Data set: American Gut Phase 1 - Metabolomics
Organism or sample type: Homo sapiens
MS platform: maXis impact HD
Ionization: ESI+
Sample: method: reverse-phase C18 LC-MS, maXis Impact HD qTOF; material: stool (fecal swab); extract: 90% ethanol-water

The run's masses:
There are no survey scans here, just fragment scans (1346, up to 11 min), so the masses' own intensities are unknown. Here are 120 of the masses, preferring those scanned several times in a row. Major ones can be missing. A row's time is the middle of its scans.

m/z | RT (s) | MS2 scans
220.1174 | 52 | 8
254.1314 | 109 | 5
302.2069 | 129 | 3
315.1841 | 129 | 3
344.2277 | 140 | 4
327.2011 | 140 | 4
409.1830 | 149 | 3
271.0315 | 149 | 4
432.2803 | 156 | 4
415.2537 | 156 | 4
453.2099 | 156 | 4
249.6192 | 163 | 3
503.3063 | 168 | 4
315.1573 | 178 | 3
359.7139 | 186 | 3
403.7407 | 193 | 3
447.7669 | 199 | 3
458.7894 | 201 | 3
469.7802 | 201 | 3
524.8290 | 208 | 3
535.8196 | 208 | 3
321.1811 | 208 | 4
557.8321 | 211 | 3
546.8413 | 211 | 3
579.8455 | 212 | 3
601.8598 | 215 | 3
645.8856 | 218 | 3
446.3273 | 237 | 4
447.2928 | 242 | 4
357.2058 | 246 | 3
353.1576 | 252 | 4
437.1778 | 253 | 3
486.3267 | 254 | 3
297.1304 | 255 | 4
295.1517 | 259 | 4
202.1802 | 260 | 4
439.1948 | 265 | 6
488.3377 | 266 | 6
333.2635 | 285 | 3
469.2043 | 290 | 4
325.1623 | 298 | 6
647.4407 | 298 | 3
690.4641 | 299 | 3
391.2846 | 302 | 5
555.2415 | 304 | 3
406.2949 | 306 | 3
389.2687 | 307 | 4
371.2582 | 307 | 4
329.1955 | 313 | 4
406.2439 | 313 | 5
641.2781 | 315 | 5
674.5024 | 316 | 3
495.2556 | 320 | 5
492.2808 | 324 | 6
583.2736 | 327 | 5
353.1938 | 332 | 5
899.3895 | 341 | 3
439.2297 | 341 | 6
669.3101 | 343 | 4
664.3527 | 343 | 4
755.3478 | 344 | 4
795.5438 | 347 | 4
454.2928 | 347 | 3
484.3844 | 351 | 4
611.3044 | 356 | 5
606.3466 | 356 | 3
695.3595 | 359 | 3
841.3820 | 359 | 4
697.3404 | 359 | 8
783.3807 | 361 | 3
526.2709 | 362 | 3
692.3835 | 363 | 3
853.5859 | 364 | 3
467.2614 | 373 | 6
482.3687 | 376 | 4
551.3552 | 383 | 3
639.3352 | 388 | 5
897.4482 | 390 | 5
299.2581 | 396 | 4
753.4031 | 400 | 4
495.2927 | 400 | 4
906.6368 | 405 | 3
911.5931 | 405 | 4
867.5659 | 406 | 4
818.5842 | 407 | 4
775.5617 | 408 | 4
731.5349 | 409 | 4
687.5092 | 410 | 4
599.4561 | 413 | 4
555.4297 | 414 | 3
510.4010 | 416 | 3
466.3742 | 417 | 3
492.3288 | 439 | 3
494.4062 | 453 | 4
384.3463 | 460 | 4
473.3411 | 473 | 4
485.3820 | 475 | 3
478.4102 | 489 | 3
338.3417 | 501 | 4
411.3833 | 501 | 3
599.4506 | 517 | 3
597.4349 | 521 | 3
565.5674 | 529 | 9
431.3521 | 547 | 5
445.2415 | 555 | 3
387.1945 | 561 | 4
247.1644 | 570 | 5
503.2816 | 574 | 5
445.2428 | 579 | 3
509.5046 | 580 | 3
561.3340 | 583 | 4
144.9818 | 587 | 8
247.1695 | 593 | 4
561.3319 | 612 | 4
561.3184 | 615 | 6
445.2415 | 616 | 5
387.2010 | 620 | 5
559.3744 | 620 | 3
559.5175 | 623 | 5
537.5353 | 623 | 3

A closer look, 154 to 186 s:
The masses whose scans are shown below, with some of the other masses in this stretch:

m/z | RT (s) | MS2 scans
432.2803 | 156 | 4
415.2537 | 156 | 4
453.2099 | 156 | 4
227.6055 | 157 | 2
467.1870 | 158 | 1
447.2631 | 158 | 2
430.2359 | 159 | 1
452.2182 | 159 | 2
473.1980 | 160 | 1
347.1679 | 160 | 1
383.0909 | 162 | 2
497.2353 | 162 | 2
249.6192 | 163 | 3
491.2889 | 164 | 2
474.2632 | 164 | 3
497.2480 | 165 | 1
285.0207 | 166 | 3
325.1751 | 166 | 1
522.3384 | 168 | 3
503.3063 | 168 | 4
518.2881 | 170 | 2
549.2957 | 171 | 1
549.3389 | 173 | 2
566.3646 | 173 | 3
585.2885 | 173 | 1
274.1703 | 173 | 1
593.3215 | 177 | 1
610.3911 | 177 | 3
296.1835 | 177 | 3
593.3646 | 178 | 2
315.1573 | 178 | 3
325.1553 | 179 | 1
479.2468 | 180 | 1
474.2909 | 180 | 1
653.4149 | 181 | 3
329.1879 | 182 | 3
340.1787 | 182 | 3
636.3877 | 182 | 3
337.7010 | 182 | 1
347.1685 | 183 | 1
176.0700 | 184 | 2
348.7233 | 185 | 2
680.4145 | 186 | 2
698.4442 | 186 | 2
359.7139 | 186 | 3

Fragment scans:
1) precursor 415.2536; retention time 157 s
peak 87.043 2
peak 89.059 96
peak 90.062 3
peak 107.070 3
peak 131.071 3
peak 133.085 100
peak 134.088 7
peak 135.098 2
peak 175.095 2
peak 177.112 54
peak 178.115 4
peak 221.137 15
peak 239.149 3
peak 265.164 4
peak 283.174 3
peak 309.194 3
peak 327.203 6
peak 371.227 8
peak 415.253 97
Putatively Nonaethylene glycol (C18H38O10, [M+H]+): OCCOCCOCCOCCOCCOCCOCCOCCOCCO. (Organic oxygen compounds > Organooxygen compounds).
Peak assignments:
89.059 C4H9O2+ from *CCOCCO
107.070 C4H11O3+ from *OCCOCCO
131.071 C6H11O3+
133.085 C6H13O3+ from *CCOCCOCCO
177.112 C8H17O4+ from *CCOCCOCCOCCO
221.137 C10H21O5+ from *CCOCCOCCOCCOCCO
239.149 C10H23O6+ from *OCCOCCOCCOCCOCCO
265.164 C12H25O6+ from *CCOCCOCCOCCOCCOCCO
283.174 C12H27O7+ from *OCCOCCOCCOCCOCCOCCO
371.227 C16H35O9+ loss of C2H4O
415.253 precursor

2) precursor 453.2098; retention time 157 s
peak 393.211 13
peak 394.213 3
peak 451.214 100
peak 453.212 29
Comes out with scan 1, and the two masses fit one molecule, C18H38O10, as [M+H]+ there and [M+K]+ here. That would make the ion C18H38KO10+.

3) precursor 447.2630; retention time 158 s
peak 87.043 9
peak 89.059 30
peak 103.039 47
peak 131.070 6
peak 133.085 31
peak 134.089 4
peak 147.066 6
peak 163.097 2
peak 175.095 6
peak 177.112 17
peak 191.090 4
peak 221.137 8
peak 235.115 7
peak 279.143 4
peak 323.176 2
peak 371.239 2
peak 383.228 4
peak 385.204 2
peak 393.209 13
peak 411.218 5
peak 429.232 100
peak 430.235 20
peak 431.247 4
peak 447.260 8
By mass alone: 103.039 C4H7O3+, 89.059 C4H9O2+, 87.043 C4H7O2+. Formula: undetermined. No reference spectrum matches.

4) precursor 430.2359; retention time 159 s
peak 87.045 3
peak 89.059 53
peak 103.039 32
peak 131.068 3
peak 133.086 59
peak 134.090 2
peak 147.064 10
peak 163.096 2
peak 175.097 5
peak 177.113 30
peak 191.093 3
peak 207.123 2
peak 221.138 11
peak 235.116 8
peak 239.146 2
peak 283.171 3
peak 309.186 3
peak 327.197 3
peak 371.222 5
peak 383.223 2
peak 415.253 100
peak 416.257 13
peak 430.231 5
By mass alone: 133.086 C6H13O3+, 103.039 C4H7O3+, 89.059 C4H9O2+. Formula: undetermined. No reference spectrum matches.

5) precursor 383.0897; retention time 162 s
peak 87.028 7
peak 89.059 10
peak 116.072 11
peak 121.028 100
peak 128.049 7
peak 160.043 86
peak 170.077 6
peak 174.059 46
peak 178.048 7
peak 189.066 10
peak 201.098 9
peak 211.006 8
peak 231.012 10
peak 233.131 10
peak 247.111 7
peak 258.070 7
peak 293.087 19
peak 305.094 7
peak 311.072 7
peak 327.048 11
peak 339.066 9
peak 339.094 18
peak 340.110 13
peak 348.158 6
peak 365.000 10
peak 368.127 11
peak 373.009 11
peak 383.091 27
By mass alone: 128.049 C9H6N+, 89.059 C4H9O2+. Formula: undetermined. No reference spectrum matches.

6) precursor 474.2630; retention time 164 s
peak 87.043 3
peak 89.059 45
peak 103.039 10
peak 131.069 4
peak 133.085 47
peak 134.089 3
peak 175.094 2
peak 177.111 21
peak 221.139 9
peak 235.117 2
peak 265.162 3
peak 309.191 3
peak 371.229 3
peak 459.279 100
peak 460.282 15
By mass alone: 103.039 C4H7O3+, 89.059 C4H9O2+. Formula: undetermined. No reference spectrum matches.

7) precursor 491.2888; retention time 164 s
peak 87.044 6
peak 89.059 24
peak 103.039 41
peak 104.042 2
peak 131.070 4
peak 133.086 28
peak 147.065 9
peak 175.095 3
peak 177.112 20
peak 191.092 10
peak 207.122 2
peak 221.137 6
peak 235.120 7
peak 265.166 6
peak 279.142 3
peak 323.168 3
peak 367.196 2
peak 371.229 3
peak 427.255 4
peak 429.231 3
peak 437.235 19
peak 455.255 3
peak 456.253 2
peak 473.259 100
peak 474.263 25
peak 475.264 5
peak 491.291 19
Best ion formula, uncertain: C28H44O5P+. The call may need more than this one scan.

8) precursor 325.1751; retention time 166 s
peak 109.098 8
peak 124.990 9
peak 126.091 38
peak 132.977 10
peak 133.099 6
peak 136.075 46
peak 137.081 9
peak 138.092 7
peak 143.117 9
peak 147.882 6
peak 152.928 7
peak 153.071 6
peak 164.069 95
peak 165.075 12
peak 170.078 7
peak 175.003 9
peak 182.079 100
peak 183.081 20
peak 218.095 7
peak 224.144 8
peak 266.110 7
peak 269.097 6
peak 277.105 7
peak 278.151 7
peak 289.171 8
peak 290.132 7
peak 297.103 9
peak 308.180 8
Best ion formula, uncertain: C16H25N2O5+. A better scan would help confirm this. (p = 0.67).
Peak assignments:
126.091 C7H12NO+
136.075 C8H10NO+
138.092 C8H12NO+
143.117 C7H15N2O+
164.069 C9H10NO2+

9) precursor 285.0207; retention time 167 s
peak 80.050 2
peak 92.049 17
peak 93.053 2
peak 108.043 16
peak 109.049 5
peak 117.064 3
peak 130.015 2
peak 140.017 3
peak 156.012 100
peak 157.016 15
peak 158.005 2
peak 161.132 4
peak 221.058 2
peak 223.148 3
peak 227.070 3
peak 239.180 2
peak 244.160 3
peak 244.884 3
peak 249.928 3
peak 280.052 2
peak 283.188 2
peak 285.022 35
[M+H]+ of C10H9ClN4O2S, probably Sulfachloropyridazine, Nc1ccc(S(=O)(=O)Nc2ccc(Cl)nn2)cc1. (p = 0.89). Likely class: Benzene and substituted derivatives.
Candidates for C10H9ClN4O2S [M+H]+, with the chance of each:
Sulfachloropyridazine, Nc1ccc(S(=O)(=O)Nc2ccc(Cl)nn2)cc1: 0.89
Sulfaclozine, Nc1ccc(S(=O)(=O)Nc2cncc(Cl)n2)cc1: 0.04
not listed: 0.07
Peak assignments:
92.049 C6H6N+ from *c1ccc(N)cc1
108.043 C6H6NO+
156.012 C6H6NO2S+ from *S(=O)(=O)c1ccc(N)cc1
285.022 precursor

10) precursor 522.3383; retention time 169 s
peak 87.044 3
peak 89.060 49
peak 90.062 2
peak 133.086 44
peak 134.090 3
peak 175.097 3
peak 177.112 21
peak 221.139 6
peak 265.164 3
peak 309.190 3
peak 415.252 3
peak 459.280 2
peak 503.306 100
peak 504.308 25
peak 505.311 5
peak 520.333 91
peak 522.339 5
By mass alone: 133.086 C6H13O3+, 89.060 C4H9O2+. Formula: undetermined. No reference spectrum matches.

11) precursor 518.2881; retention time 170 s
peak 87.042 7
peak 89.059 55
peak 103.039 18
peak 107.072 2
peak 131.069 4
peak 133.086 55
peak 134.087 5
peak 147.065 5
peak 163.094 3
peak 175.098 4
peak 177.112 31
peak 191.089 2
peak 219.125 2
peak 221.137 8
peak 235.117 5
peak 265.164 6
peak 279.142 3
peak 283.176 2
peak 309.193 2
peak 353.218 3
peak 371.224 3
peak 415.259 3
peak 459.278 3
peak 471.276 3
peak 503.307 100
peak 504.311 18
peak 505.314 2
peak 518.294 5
By mass alone: 103.039 C4H7O3+, 89.059 C4H9O2+. Formula: undetermined. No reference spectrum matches.

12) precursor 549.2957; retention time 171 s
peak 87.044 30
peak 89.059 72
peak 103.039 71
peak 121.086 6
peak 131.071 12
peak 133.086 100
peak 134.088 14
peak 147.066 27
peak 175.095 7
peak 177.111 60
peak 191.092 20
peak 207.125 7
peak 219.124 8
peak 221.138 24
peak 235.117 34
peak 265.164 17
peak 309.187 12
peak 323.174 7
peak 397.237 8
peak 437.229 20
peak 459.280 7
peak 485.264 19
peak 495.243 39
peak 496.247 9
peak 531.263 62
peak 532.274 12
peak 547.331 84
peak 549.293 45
By mass alone: 131.071 C6H11O3+, 121.086 C5H13O3+, 103.039 C4H7O3+, 89.059 C4H9O2+, 87.044 C4H7O2+. Formula: undetermined. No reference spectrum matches.

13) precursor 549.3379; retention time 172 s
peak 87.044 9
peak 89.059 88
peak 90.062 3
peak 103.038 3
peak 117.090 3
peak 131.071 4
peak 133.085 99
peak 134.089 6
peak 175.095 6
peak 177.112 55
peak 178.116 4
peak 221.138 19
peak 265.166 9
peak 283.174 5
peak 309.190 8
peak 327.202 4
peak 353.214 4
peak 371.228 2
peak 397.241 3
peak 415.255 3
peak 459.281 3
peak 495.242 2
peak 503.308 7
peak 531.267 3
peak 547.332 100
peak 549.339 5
By mass alone: 89.059 C4H9O2+, 87.044 C4H7O2+. Formula: undetermined. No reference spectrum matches.

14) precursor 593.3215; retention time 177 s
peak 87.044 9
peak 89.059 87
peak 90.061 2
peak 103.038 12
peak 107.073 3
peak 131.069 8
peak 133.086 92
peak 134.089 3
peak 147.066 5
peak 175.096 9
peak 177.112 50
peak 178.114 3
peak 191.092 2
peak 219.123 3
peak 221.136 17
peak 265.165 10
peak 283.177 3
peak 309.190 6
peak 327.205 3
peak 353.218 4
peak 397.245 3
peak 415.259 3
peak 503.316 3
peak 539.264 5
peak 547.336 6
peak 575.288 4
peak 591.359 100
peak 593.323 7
By mass alone: 103.038 C4H7O3+, 89.059 C4H9O2+, 87.044 C4H7O2+. Formula: undetermined. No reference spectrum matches.

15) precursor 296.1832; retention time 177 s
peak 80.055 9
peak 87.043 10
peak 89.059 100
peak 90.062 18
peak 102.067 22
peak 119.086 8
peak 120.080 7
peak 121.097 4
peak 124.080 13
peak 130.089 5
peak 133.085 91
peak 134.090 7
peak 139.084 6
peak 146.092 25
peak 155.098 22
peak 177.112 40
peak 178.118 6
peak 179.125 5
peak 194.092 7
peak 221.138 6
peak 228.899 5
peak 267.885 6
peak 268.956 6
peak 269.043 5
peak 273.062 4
By mass alone: 146.092 C5H12N3O2+, 120.080 C8H10N+, 89.059 C4H9O2+, 87.043 C4H7O2+. Formula: undetermined. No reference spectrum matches.

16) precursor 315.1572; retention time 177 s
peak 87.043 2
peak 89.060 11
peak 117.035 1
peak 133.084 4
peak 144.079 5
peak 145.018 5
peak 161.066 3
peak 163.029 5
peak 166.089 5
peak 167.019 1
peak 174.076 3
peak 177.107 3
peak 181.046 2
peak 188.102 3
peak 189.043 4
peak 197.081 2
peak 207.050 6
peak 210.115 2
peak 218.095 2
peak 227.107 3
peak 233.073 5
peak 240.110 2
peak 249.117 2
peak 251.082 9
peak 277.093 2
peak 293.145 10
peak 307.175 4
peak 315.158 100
Best ion formula, uncertain: C19H23O4+. A better scan would help confirm this.

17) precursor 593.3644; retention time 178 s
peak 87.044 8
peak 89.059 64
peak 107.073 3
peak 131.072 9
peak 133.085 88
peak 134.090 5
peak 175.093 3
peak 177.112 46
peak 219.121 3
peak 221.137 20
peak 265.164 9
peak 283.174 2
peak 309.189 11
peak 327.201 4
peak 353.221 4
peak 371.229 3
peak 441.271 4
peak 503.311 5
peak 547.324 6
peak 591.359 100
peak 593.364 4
By mass alone: 89.059 C4H9O2+, 87.044 C4H7O2+. Formula: undetermined. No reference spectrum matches.

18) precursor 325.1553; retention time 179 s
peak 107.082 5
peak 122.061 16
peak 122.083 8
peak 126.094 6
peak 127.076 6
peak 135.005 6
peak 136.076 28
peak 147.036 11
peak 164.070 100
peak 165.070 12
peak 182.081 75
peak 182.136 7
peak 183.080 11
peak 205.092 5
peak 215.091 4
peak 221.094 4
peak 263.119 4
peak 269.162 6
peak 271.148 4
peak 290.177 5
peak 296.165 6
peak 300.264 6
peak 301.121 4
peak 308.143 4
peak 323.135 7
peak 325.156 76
Likely formula C19H20N2O3 ([M+H]+, ion C19H21N2O3+). A better scan would help confirm this. (p = 0.72).
Peak assignments:
107.082 C3H11N2O2+
122.061 C7H8NO+
127.076 C7H11O2+
136.076 C8H10NO+
164.070 C9H10NO2+
165.070 C13H9+
182.081 C9H12NO3+
183.080 C13H11O+
325.156 precursor

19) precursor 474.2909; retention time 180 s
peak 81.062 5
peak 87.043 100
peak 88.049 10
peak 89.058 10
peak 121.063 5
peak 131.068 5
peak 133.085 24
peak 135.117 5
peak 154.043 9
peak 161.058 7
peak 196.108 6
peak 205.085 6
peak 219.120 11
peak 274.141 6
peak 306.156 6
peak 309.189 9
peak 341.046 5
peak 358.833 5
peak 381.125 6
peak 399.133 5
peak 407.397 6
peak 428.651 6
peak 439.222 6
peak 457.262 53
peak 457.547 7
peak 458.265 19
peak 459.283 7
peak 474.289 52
Likely formula C20H40O11 ([M+NH4]+, ion C20H44NO11+). (p = 0.89). Likely class: Organooxygen compounds. A better scan would help confirm this.
Candidates for C20H40O11 [M+NH4]+, with the chance of each:
CC(=O)OCCOCCOCCOCCOCCOCCOCCOCCOCCO (in silico): 0.18
not listed: 0.82
Peak assignments:
87.043 C4H7O2+
133.085 C6H13O3+
135.117 C10H15+
161.058 C10H9O2+
205.085 C12H13O3+
309.189 C14H29O7+
457.262 C20H41O11+ loss of NH3
474.289 precursor

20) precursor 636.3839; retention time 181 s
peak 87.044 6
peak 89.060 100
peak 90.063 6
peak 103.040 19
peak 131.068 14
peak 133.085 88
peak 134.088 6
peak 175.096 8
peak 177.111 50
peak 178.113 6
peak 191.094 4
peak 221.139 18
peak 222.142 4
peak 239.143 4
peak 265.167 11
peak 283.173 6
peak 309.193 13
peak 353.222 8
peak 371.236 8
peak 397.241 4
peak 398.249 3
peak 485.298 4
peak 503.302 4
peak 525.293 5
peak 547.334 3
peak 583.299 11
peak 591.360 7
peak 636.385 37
By mass alone: 103.040 C4H7O3+, 89.060 C4H9O2+, 87.044 C4H7O2+. Formula: undetermined. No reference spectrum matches.

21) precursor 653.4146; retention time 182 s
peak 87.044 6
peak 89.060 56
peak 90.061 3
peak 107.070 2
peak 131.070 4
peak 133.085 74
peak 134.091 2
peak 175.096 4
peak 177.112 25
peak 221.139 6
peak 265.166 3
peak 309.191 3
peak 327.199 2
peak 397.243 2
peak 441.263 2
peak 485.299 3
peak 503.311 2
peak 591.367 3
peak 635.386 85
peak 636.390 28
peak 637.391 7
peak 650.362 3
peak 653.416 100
By mass alone: 89.060 C4H9O2+, 87.044 C4H7O2+. Formula: undetermined. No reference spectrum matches.

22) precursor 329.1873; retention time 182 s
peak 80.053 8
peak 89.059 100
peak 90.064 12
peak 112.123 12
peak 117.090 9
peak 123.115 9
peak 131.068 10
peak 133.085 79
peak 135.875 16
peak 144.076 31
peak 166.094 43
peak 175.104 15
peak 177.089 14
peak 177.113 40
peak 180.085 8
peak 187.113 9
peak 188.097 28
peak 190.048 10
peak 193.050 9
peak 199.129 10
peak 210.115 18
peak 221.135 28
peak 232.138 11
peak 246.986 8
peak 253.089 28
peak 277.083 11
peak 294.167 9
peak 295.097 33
By mass alone: 89.059 C4H9O2+. Formula: undetermined. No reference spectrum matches.

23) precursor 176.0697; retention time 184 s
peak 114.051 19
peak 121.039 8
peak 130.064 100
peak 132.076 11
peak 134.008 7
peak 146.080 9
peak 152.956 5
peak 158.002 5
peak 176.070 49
Likely formula C10H9NO2 ([M+H]+, ion C10H10NO2+). (p = 0.74).
Candidates for C10H9NO2 [M+H]+, with the chance of each:
Indole-3-acetic acid, O=C(O)Cc1c[nH]c2ccccc12: 0.36
not listed: 0.64
Peak assignments:
130.064 C9H8N+ loss of CH2O2
176.070 precursor

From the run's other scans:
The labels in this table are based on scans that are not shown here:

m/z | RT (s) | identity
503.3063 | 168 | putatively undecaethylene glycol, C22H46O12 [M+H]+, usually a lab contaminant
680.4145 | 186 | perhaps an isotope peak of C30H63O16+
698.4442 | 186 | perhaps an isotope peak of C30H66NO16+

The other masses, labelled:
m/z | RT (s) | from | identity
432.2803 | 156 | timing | probably [M+NH4]+ of the molecule that gives 415.2537 (putatively Nonaethylene glycol), usually a lab contaminant
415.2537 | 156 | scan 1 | putatively Nonaethylene glycol, C18H38O10 [M+H]+, usually a lab contaminant
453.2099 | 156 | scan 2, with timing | probably [M+K]+ of the molecule that gives 415.2537 (putatively Nonaethylene glycol), usually a lab contaminant
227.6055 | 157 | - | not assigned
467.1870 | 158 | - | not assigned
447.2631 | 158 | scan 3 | not assigned
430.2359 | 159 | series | probably a PEG-type polymer or detergent, one of a series with steps of C2H4O
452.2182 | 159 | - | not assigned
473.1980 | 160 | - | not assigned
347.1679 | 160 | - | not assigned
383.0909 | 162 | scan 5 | not assigned
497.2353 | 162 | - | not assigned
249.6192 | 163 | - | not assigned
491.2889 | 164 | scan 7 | tentatively C28H44O5P+
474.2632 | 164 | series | probably a PEG-type polymer or detergent, one of a series with steps of C2H4O
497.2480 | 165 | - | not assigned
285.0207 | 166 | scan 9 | likely Sulfachloropyridazine, C10H9ClN4O2S [M+H]+, often an added standard
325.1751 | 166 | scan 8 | tentatively C16H25N2O5+
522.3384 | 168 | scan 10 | not assigned
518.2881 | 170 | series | probably a PEG-type polymer or detergent, one of a series with steps of C2H4O
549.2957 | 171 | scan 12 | not assigned
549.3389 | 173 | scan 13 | not assigned
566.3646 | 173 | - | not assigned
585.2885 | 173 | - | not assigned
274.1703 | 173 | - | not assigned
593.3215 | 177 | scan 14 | not assigned
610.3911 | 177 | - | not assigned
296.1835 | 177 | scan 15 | not assigned
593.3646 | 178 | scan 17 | not assigned
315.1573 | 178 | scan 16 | tentatively C19H23O4+
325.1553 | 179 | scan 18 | probably C19H20N2O3 [M+H]+
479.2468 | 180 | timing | probably [M+Na]+ of the molecule that gives 474.2909 (C20H40O11)
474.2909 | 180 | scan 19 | probably C20H40O11 [M+NH4]+
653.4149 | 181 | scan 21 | not assigned
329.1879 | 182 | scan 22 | not assigned
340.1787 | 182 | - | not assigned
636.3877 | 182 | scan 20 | not assigned
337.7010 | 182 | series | probably a PEG-type polymer or detergent, one of a series with steps of C2H4O
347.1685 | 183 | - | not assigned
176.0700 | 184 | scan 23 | probably C10H9NO2 [M+H]+
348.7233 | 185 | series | probably a PEG-type polymer or detergent, one of a series with steps of C2H4O
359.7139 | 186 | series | probably a PEG-type polymer or detergent, one of a series with steps of C2H4O

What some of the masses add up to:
- At 156 s, 3 masses probably come from one molecule, putatively Nonaethylene glycol (C18H38O10), usually a lab contaminant: 415.2537 [M+H]+, 432.2803 [M+NH4]+ and 453.2099 [M+K]+.
- At 180 s, 2 masses probably come from one molecule, C20H40O11: 474.2909 [M+NH4]+ and 479.2468 [M+Na]+.